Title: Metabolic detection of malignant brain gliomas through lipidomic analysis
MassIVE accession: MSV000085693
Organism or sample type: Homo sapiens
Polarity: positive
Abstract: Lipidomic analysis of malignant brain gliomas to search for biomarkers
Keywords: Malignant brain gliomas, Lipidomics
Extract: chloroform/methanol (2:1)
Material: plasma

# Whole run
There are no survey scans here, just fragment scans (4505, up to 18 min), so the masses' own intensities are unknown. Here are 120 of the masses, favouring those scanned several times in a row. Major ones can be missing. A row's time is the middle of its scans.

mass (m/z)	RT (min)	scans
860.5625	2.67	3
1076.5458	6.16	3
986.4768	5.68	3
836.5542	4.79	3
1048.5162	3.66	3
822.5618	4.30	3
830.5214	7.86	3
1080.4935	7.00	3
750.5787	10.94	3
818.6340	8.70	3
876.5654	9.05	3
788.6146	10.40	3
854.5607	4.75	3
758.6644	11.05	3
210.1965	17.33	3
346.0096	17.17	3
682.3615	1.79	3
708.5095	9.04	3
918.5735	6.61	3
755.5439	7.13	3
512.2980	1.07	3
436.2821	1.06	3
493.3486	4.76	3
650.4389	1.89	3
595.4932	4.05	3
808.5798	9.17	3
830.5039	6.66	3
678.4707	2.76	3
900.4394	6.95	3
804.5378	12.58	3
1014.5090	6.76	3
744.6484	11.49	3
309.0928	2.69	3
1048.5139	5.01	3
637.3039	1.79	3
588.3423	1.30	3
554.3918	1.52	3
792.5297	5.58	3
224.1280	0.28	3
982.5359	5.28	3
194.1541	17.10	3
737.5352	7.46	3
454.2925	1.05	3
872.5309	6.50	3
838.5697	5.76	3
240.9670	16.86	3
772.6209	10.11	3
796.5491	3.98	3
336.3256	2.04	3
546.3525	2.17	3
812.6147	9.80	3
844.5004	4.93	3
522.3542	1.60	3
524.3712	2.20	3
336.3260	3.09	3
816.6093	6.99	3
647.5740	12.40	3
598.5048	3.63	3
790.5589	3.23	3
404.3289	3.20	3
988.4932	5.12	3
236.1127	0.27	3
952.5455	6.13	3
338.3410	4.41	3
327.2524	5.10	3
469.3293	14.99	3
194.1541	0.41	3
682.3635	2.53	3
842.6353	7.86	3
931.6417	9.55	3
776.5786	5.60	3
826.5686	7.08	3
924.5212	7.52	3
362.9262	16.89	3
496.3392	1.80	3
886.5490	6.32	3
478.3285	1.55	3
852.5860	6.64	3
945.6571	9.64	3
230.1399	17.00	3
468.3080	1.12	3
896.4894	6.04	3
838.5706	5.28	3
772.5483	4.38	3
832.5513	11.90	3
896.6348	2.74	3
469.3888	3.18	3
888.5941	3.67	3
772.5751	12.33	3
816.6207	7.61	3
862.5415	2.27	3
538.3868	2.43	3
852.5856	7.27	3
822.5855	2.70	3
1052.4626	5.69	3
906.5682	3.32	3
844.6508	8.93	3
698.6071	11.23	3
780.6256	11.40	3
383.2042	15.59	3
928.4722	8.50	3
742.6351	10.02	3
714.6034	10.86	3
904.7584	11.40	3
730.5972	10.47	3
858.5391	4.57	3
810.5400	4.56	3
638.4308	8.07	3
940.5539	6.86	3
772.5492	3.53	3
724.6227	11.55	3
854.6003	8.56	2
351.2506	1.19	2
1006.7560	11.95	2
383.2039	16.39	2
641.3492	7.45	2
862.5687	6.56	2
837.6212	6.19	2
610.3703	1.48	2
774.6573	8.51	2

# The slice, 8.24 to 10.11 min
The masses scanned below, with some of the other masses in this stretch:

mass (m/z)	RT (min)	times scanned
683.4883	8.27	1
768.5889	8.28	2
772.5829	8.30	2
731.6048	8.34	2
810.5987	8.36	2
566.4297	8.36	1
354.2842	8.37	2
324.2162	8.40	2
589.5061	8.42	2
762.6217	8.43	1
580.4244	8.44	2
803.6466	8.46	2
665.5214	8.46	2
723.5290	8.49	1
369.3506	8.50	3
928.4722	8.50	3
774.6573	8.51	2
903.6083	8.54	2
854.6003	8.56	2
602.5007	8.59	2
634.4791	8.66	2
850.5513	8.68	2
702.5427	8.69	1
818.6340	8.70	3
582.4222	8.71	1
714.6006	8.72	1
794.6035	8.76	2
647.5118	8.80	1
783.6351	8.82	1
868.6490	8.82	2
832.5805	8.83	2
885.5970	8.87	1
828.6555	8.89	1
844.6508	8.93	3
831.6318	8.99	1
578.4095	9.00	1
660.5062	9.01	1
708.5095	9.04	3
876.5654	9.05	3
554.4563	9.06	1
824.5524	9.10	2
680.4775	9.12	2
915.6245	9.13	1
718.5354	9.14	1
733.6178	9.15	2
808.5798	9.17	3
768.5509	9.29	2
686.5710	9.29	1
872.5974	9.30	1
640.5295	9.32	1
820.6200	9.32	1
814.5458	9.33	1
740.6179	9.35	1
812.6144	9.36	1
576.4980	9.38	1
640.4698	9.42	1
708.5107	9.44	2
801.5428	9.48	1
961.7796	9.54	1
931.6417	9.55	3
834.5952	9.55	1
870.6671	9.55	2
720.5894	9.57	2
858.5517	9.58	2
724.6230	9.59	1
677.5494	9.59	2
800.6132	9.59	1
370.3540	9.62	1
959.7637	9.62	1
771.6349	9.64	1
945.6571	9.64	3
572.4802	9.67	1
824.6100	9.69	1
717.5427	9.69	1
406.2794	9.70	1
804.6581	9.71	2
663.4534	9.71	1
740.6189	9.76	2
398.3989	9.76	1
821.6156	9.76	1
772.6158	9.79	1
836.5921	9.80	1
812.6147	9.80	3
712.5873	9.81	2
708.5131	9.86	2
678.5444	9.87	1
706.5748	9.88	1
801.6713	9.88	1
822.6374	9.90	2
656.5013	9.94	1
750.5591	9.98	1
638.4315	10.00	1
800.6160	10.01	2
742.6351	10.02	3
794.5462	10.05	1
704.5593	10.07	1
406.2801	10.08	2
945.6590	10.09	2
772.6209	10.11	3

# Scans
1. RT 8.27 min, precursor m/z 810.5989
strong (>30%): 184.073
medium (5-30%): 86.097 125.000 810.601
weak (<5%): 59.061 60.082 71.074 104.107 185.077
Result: PC 38:4, C46H84NO8P, [M+H]+; phosphatidylcholine by its class-specific fragments.
Annotated peaks: 86.097 C5H12N+ | 125.000 C2H6O4P+ | 810.601 C46H85NO8P+ precursor

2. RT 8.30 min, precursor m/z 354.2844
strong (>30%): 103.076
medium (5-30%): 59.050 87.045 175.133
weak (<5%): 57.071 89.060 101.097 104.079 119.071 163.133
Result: C17H40NO6+; most likely C17H36O6 as [M+NH4]+. No structure assigned. (p = 0.95). Class: Organooxygen compounds.
Ranked candidates for C17H36O6 [M+NH4]+: 0.42 CCCCOCCOCCOCOCCOCCOCCCC | 0.58 not listed
Annotated peaks: 59.050 C3H7O+ | 87.045 C4H7O2+ | 103.076 C5H11O2+ | 175.133 C9H19O3+

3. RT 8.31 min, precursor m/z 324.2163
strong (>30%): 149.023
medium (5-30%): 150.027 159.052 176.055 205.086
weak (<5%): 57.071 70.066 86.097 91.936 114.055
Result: C18H30NO4+; most likely C18H26O4 as [M+NH4]+. No structure assigned. (p = 0.91). Class: Benzene and substituted derivatives.
Annotated peaks: 149.023 C8H5O3+

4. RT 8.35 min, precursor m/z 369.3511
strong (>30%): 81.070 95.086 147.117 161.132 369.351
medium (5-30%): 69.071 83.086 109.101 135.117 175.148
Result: The ion is C27H45+. (p = 1.00). Class: Steroids and steroid derivatives.
Annotated peaks: 69.071 C5H9+ | 81.070 C6H9+ | 83.086 C6H11+ | 95.086 C7H11+ | 109.101 C8H13+ | 135.117 C10H15+ | 147.117 C11H15+ | 161.132 C12H17+ | 175.148 C13H19+ | 369.351 C27H45+ precursor

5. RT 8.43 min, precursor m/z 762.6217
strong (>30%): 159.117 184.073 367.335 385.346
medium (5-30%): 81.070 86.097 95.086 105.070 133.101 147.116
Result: Low-mass fragments fit 159.117 C12H15+, 147.116 C11H15+, 133.101 C10H13+, 105.070 C8H9+, 95.086 C7H11+, 86.097 C5H12N+, 81.070 C6H9+. No formula scored well. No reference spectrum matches.

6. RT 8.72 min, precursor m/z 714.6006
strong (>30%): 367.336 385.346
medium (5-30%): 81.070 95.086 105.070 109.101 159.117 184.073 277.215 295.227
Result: C45H80NO5+; most likely C45H76O5 as [M+NH4]+. No structure assigned. (p = 0.81). Class: Steroids and steroid derivatives.
Annotated peaks: 81.070 C6H9+ | 95.086 C7H11+ | 105.070 C8H9+ | 109.101 C8H13+ | 159.117 C12H15+ | 295.227 C18H31O3+ | 367.336 C27H43+ | 385.346 C27H45O+

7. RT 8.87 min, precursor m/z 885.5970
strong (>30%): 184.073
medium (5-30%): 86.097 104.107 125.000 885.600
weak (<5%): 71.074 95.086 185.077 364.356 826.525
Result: Low-mass fragments fit 104.107 C5H14NO+, 86.097 C5H12N+. No formula scored well. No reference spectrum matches.

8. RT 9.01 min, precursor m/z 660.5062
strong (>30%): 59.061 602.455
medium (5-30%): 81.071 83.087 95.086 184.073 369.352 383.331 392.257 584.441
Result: Low-mass fragments fit 95.086 C7H11+, 83.087 C6H11+, 81.071 C6H9+, 59.061 C2H7N2+. No formula scored well. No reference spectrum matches.

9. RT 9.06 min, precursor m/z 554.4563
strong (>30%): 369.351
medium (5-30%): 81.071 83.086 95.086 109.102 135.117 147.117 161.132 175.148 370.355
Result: Ion formula probably C36H60NO3+. (p = 0.70).
Annotated peaks: 81.071 C6H9+ | 83.086 C6H11+ | 95.086 C7H11+ | 109.102 C8H13+ | 135.117 C10H15+ | 147.117 C11H15+ | 161.132 C12H17+ | 175.148 C13H19+ | 369.351 C27H45+

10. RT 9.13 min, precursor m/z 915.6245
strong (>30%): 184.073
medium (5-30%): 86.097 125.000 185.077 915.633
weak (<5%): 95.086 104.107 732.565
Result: Probably PC 44:10;O, C52H84NO9P, as [M+NH4]+. (p = 0.79).
Annotated peaks: 86.097 C5H12N+ | 125.000 C2H6O4P+ | 915.633 C52H88N2O9P+ precursor

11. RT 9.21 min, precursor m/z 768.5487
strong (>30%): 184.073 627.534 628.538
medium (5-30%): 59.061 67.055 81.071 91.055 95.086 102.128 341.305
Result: Ion formula probably C43H79NO8P+. (p = 0.86). Class: Glycerophospholipids.
Annotated peaks: 67.055 C5H7+ | 81.071 C6H9+ | 91.055 C7H7+ | 95.086 C7H11+ | 102.128 C6H16N+ | 341.305 C21H41O3+ | 627.534 C41H71O4+

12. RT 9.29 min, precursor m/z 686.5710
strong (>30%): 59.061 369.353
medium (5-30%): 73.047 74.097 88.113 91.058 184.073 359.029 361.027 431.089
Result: Low-mass fragments fit 88.113 C5H14N+, 74.097 C4H12N+, 59.061 C2H7N2+. No formula scored well. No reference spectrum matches.

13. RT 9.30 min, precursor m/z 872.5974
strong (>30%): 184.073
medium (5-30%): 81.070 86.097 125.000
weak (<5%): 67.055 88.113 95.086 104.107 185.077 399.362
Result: Low-mass fragments fit 86.097 C5H12N+, 81.070 C6H9+. No formula scored well. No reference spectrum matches.

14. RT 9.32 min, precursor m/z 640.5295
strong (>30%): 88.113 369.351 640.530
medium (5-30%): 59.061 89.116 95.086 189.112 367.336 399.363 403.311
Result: The ion is C41H70NO4+. (p = 0.90). Class: Steroids and steroid derivatives.
Annotated peaks: 95.086 C7H11+ | 189.112 C9H17O4+ | 367.336 C27H43+ | 369.351 C27H45+ | 399.363 C28H47O+ | 403.311 C25H41NO3+• | 640.530 C41H70NO4+ precursor

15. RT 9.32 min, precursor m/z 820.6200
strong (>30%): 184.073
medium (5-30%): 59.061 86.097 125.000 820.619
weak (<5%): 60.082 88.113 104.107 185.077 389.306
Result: Level 3: PC O-40:6 | C48H86NO7P | [M+H]+. Sum composition; the individual chains are not resolved.
Annotated peaks: 86.097 C5H12N+ | 125.000 C2H6O4P+ | 820.619 C48H87NO7P+ precursor

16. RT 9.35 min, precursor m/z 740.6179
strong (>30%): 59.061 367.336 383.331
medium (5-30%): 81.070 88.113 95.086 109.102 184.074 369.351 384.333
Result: Ion formula probably C47H82NO5+. (p = 0.70).
Ranked candidates for C47H78O5 [M+NH4]+: 0.16 CCCCCC(O)C=CC1C(O)CC(O)C1CC=CCCCC(=O)OC1CCC2(C)C(=CCC3C2CCC2(C)C(C(C)CCCC(C)C)CCC32)C1 | 0.84 not listed
Annotated peaks: 81.070 C6H9+ | 95.086 C7H11+ | 109.102 C8H13+ | 367.336 C27H43+ | 369.351 C27H45+ | 383.331 C27H43O+

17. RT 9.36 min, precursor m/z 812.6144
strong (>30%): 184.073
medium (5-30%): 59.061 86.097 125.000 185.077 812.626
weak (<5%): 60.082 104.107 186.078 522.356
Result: [M+H]+ of PC 38:3, C46H86NO8P (rule-based lipid annotation).
Annotated peaks: 86.097 C5H12N+ | 125.000 C2H6O4P+ | 812.626 C46H87NO8P+ precursor

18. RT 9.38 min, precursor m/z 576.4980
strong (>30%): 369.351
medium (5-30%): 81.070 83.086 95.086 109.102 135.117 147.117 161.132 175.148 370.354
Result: C36H66NO4+; most likely C36H62O4 as [M+NH4]+. No structure assigned. (p = 0.96). Class: Steroids and steroid derivatives.
Ranked candidates for C36H62O4 [M+NH4]+: 0.06 CC(C)CCCC(C)C1CCC2C3CC=C4CC(OC(=O)OCCCCCCCCO)CCC4(C)C3CCC12C | 0.03 CC(C)CCCC(C)C1CCC2C3CC=C4CC(OCCCC(=O)OC(C)(C)CCO)CCC4(C)C3CCC12C | 0.03 CCCCOCCOCCC(=O)OC1CCC2(C)C(=CCC3C2CCC2(C)C(C(C)CCCC(C)C)CCC32)C1 (in silico) | 0.88 not listed
Annotated peaks: 81.070 C6H9+ | 83.086 C6H11+ | 95.086 C7H11+ | 109.102 C8H13+ | 135.117 C10H15+ | 147.117 C11H15+ | 161.132 C12H17+ | 175.148 C13H19+ | 369.351 C27H45+

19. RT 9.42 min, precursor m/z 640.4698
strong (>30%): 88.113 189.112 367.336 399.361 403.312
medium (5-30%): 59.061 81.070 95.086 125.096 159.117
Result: Low-mass fragments fit 159.117 C12H15+, 95.086 C7H11+, 88.113 C5H14N+, 81.070 C6H9+, 59.061 C2H7N2+. No formula scored well. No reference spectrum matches.

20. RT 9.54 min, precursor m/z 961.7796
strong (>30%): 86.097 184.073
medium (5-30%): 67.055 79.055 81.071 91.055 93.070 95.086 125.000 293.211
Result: Low-mass fragments fit 95.086 C7H11+, 93.070 C7H9+, 91.055 C7H7+, 86.097 C5H12N+, 81.071 C6H9+, 79.055 C6H7+, 67.055 C5H7+. No formula scored well. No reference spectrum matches.

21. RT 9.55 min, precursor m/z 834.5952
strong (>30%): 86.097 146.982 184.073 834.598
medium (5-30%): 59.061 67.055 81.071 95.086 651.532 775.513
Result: The ion is C46H86NNaO8P+. (p = 0.90). Class: Glycerophospholipids.
Annotated peaks: 67.055 C5H7+ | 81.071 C6H9+ | 86.097 C5H12N+ | 95.086 C7H11+ | 146.982 C2H5NaO4P+ | 834.598 C46H86NNaO8P+ precursor

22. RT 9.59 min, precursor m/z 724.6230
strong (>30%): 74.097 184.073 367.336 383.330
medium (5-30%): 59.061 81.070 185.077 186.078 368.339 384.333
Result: Low-mass fragments fit 81.070 C6H9+, 74.097 C4H12N+, 59.061 C2H7N2+. No formula scored well. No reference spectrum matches.

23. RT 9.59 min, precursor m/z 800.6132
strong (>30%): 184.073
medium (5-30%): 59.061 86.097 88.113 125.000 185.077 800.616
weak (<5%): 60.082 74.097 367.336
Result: The ion is C45H87NO8P+. (p = 1.00). Class: Glycerophospholipids.
Annotated peaks: 74.097 C4H12N+ | 86.097 C5H12N+ | 88.113 C5H14N+ | 125.000 C2H6O4P+ | 800.616 C45H87NO8P+ precursor

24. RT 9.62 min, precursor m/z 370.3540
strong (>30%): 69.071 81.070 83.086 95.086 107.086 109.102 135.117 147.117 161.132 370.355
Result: The ion is C27H45+. (p = 0.98) Class: Steroids and steroid derivatives. What was isolated is the M+1 isotope of that ion.

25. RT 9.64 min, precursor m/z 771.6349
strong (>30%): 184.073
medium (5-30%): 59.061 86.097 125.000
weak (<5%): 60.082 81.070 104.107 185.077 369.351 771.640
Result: sphingomyelin; SM 39:2;O2; C44H87N2O6P; [M+H]+. Sum composition; the individual chains are not resolved.
Annotated peaks: 59.061 C2H7N2+ | 86.097 C5H12N+ | 125.000 C2H6O4P+ | 771.640 C44H88N2O6P+ precursor

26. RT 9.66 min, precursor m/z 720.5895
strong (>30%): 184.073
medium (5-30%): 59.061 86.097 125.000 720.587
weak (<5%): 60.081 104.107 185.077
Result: Lipid: PC O-32:0 (C40H82NO7P, [M+H]+). Sum composition; the individual chains are not resolved.
Annotated peaks: 86.097 C5H12N+ | 125.000 C2H6O4P+ | 720.587 C40H83NO7P+ precursor

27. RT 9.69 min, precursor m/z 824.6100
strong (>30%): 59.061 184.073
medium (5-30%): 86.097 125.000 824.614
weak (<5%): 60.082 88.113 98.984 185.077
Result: The ion is C47H87NO8P+. (p = 0.99). Class: Glycerophospholipids.
Annotated peaks: 86.097 C5H12N+ | 125.000 C2H6O4P+ | 824.614 C47H87NO8P+ precursor

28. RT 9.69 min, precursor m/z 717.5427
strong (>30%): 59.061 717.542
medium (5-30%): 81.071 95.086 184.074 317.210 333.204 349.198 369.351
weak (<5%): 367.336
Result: Low-mass fragments fit 95.086 C7H11+, 81.071 C6H9+, 59.061 C2H7N2+. No formula scored well. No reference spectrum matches.

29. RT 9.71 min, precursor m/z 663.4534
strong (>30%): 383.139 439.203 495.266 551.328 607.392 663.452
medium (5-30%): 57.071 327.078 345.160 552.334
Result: [M+H]+ of C42H63O4P. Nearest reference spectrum Tris(2,4-di-tert-butylphenyl)phosphate, CC(C)(C)c1ccc(OP(=O)(Oc2ccc(C(C)(C)C)cc2C(C)(C)C)Oc2ccc(C(C)(C)C)cc2C(C)(C)C)c(C(C)(C)C)c1; the fit is partial, so an isomer is as likely. Compound class: Organic acids and derivatives / Organic phosphoric acids and derivatives.
Annotated peaks: 327.078 C18H16O4P+ | 383.139 C22H24O4P+ | 439.203 C26H32O4P+ | 495.266 C30H40O4P+ | 551.328 C34H48O4P+ | 607.392 C38H56O4P+ loss of C4H8 | 663.452 C42H64O4P+ precursor

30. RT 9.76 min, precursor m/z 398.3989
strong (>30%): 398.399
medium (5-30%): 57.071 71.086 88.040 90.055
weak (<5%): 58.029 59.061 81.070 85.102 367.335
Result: C25H52NO2+; most likely C25H51NO2 as [M+H]+. No structure assigned. (p = 0.93).
Annotated peaks: 57.071 C4H9+ | 58.029 C2H4NO+ | 71.086 C5H11+ | 81.070 C6H9+ | 85.102 C6H13+ | 88.040 C3H6NO2+ | 90.055 C3H8NO2+ | 398.399 C25H52NO2+ precursor

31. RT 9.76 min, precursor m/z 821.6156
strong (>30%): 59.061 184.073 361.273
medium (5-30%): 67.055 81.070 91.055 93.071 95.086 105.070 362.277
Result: Low-mass fragments fit 105.070 C8H9+, 95.086 C7H11+, 93.071 C7H9+, 91.055 C7H7+, 81.070 C6H9+, 67.055 C5H7+, 59.061 C2H7N2+. No formula scored well. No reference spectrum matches.

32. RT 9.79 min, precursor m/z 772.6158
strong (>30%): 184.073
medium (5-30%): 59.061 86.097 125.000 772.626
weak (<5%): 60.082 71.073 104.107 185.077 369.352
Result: Level 3: PC O-36:2 | C44H86NO7P | [M+H]+.
Annotated peaks: 86.097 C5H12N+ | 125.000 C2H6O4P+ | 772.626 C44H87NO7P+ precursor

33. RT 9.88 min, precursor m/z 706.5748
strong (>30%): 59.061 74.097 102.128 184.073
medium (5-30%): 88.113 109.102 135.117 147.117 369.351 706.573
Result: Level 3: PC O-31:0 | C39H80NO7P | [M+H]+.
Annotated peaks: 74.097 C4H12N+ | 88.113 C5H14N+ | 102.128 C6H16N+ | 109.102 C8H13+ | 135.117 C10H15+ | 147.117 C11H15+ | 369.351 C27H45+ | 706.573 C39H81NO7P+ precursor

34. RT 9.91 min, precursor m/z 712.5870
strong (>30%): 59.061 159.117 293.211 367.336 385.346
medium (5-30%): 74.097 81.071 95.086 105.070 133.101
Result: Ion formula probably C45H78NO5+. (p = 0.54).
Annotated peaks: 81.071 C6H9+ | 95.086 C7H11+ | 105.070 C8H9+ | 133.101 C10H13+ | 159.117 C12H15+ | 293.211 C18H29O3+ | 367.336 C27H43+ | 385.346 C27H45O+

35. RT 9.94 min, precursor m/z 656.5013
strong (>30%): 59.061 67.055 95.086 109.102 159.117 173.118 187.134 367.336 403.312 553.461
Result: Low-mass fragments fit 159.117 C12H15+, 109.102 C8H13+, 95.086 C7H11+, 67.055 C5H7+, 59.061 C2H7N2+. No formula scored well. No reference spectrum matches.

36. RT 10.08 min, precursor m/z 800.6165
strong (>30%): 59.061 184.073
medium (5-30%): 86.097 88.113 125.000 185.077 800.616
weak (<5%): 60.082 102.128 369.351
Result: The ion is C45H87NO8P+. (p = 1.00). Class: Glycerophospholipids.
Annotated peaks: 86.097 C5H12N+ | 88.113 C5H14N+ | 125.000 C2H6O4P+ | 369.351 C27H45+ | 800.616 C45H87NO8P+ precursor

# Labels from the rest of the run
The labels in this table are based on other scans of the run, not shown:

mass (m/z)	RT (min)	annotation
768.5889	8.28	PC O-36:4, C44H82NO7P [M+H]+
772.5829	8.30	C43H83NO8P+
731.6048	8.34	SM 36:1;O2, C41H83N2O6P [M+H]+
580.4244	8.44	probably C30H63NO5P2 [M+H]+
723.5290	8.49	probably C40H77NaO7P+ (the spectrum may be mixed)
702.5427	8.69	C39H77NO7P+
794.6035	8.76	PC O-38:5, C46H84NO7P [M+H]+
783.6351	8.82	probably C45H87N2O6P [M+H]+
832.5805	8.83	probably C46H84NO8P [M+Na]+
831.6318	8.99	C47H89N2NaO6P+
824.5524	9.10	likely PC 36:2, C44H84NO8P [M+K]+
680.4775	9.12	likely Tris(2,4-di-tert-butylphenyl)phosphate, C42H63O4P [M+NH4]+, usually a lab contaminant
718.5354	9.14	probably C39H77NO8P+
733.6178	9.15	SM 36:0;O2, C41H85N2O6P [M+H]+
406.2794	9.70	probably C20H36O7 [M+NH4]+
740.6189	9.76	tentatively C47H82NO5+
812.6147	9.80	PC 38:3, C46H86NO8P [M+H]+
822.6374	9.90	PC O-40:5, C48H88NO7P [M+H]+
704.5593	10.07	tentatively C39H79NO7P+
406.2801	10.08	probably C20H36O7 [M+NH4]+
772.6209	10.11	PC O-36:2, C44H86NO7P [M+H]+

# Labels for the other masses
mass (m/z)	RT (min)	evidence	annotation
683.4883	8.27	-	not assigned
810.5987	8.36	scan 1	PC 38:4, C46H84NO8P [M+H]+
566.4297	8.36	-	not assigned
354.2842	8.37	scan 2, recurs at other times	probably C17H36O6 [M+NH4]+ (perhaps background, or a peak's tail)
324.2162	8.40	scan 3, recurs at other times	probably C18H26O4 [M+NH4]+ (perhaps background, or a peak's tail)
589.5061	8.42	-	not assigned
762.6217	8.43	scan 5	not assigned
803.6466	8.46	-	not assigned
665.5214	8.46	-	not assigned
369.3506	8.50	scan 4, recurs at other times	C27H45+ (perhaps background, or a peak's tail)
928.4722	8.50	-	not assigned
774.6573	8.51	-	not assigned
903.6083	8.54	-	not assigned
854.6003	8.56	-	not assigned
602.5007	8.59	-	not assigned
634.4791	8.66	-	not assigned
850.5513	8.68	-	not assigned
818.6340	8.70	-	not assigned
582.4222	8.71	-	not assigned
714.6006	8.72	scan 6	probably C45H76O5 [M+NH4]+
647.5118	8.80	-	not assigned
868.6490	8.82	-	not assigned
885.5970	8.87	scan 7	not assigned
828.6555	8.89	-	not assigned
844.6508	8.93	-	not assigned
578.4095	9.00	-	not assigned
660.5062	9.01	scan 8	not assigned
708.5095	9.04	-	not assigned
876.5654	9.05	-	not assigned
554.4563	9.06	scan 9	tentatively C36H60NO3+
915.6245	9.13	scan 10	likely PC 44:10;O, C52H84NO9P [M+NH4]+
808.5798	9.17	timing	probably [M+Na]+ of the molecule that gives 824.5524 (likely PC 36:2)
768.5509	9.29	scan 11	tentatively C43H79NO8P+
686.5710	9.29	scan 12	not assigned
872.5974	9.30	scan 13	not assigned
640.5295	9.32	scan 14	C41H70NO4+
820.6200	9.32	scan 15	PC O-40:6, C48H86NO7P [M+H]+
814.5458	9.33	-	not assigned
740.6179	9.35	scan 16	tentatively C47H82NO5+
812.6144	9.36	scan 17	PC 38:3, C46H86NO8P [M+H]+
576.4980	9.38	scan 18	probably C36H62O4 [M+NH4]+
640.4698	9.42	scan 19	not assigned
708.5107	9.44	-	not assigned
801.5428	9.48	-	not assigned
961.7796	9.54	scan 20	not assigned
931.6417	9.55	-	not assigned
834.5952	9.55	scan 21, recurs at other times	C46H86NNaO8P+ (perhaps background, or a peak's tail)
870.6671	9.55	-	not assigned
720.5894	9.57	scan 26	PC O-32:0, C40H82NO7P [M+H]+
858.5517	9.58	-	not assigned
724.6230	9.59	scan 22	not assigned
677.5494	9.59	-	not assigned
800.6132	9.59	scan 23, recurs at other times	C45H87NO8P+ (perhaps background, or a peak's tail)
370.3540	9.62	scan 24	perhaps an isotope peak of C27H45+
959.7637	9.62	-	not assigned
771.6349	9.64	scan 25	SM 39:2;O2, C44H87N2O6P [M+H]+
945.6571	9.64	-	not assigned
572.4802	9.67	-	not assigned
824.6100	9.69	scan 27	C47H87NO8P+
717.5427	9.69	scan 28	not assigned
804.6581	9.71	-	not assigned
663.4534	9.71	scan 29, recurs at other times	tentatively Tris(2,4-di-tert-butylphenyl)phosphate or an isomer, C42H63O4P [M+H]+, usually a lab contaminant (perhaps background, or a peak's tail)
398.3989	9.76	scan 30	probably C25H51NO2 [M+H]+
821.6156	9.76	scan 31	not assigned
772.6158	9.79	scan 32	PC O-36:2, C44H86NO7P [M+H]+
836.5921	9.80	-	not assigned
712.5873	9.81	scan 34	tentatively C45H78NO5+
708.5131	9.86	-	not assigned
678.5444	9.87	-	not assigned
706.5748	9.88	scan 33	PC O-31:0, C39H80NO7P [M+H]+
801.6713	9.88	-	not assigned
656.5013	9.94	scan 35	not assigned
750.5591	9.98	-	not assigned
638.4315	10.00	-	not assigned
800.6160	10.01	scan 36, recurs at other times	C45H87NO8P+ (perhaps background, or a peak's tail)
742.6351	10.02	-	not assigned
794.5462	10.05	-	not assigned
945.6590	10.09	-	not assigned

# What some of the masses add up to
- At 9.10 min, 2 masses probably come from one molecule, likely PC 36:2 (C44H84NO8P): 824.5524 [M+K]+ and 808.5798 [M+Na]+.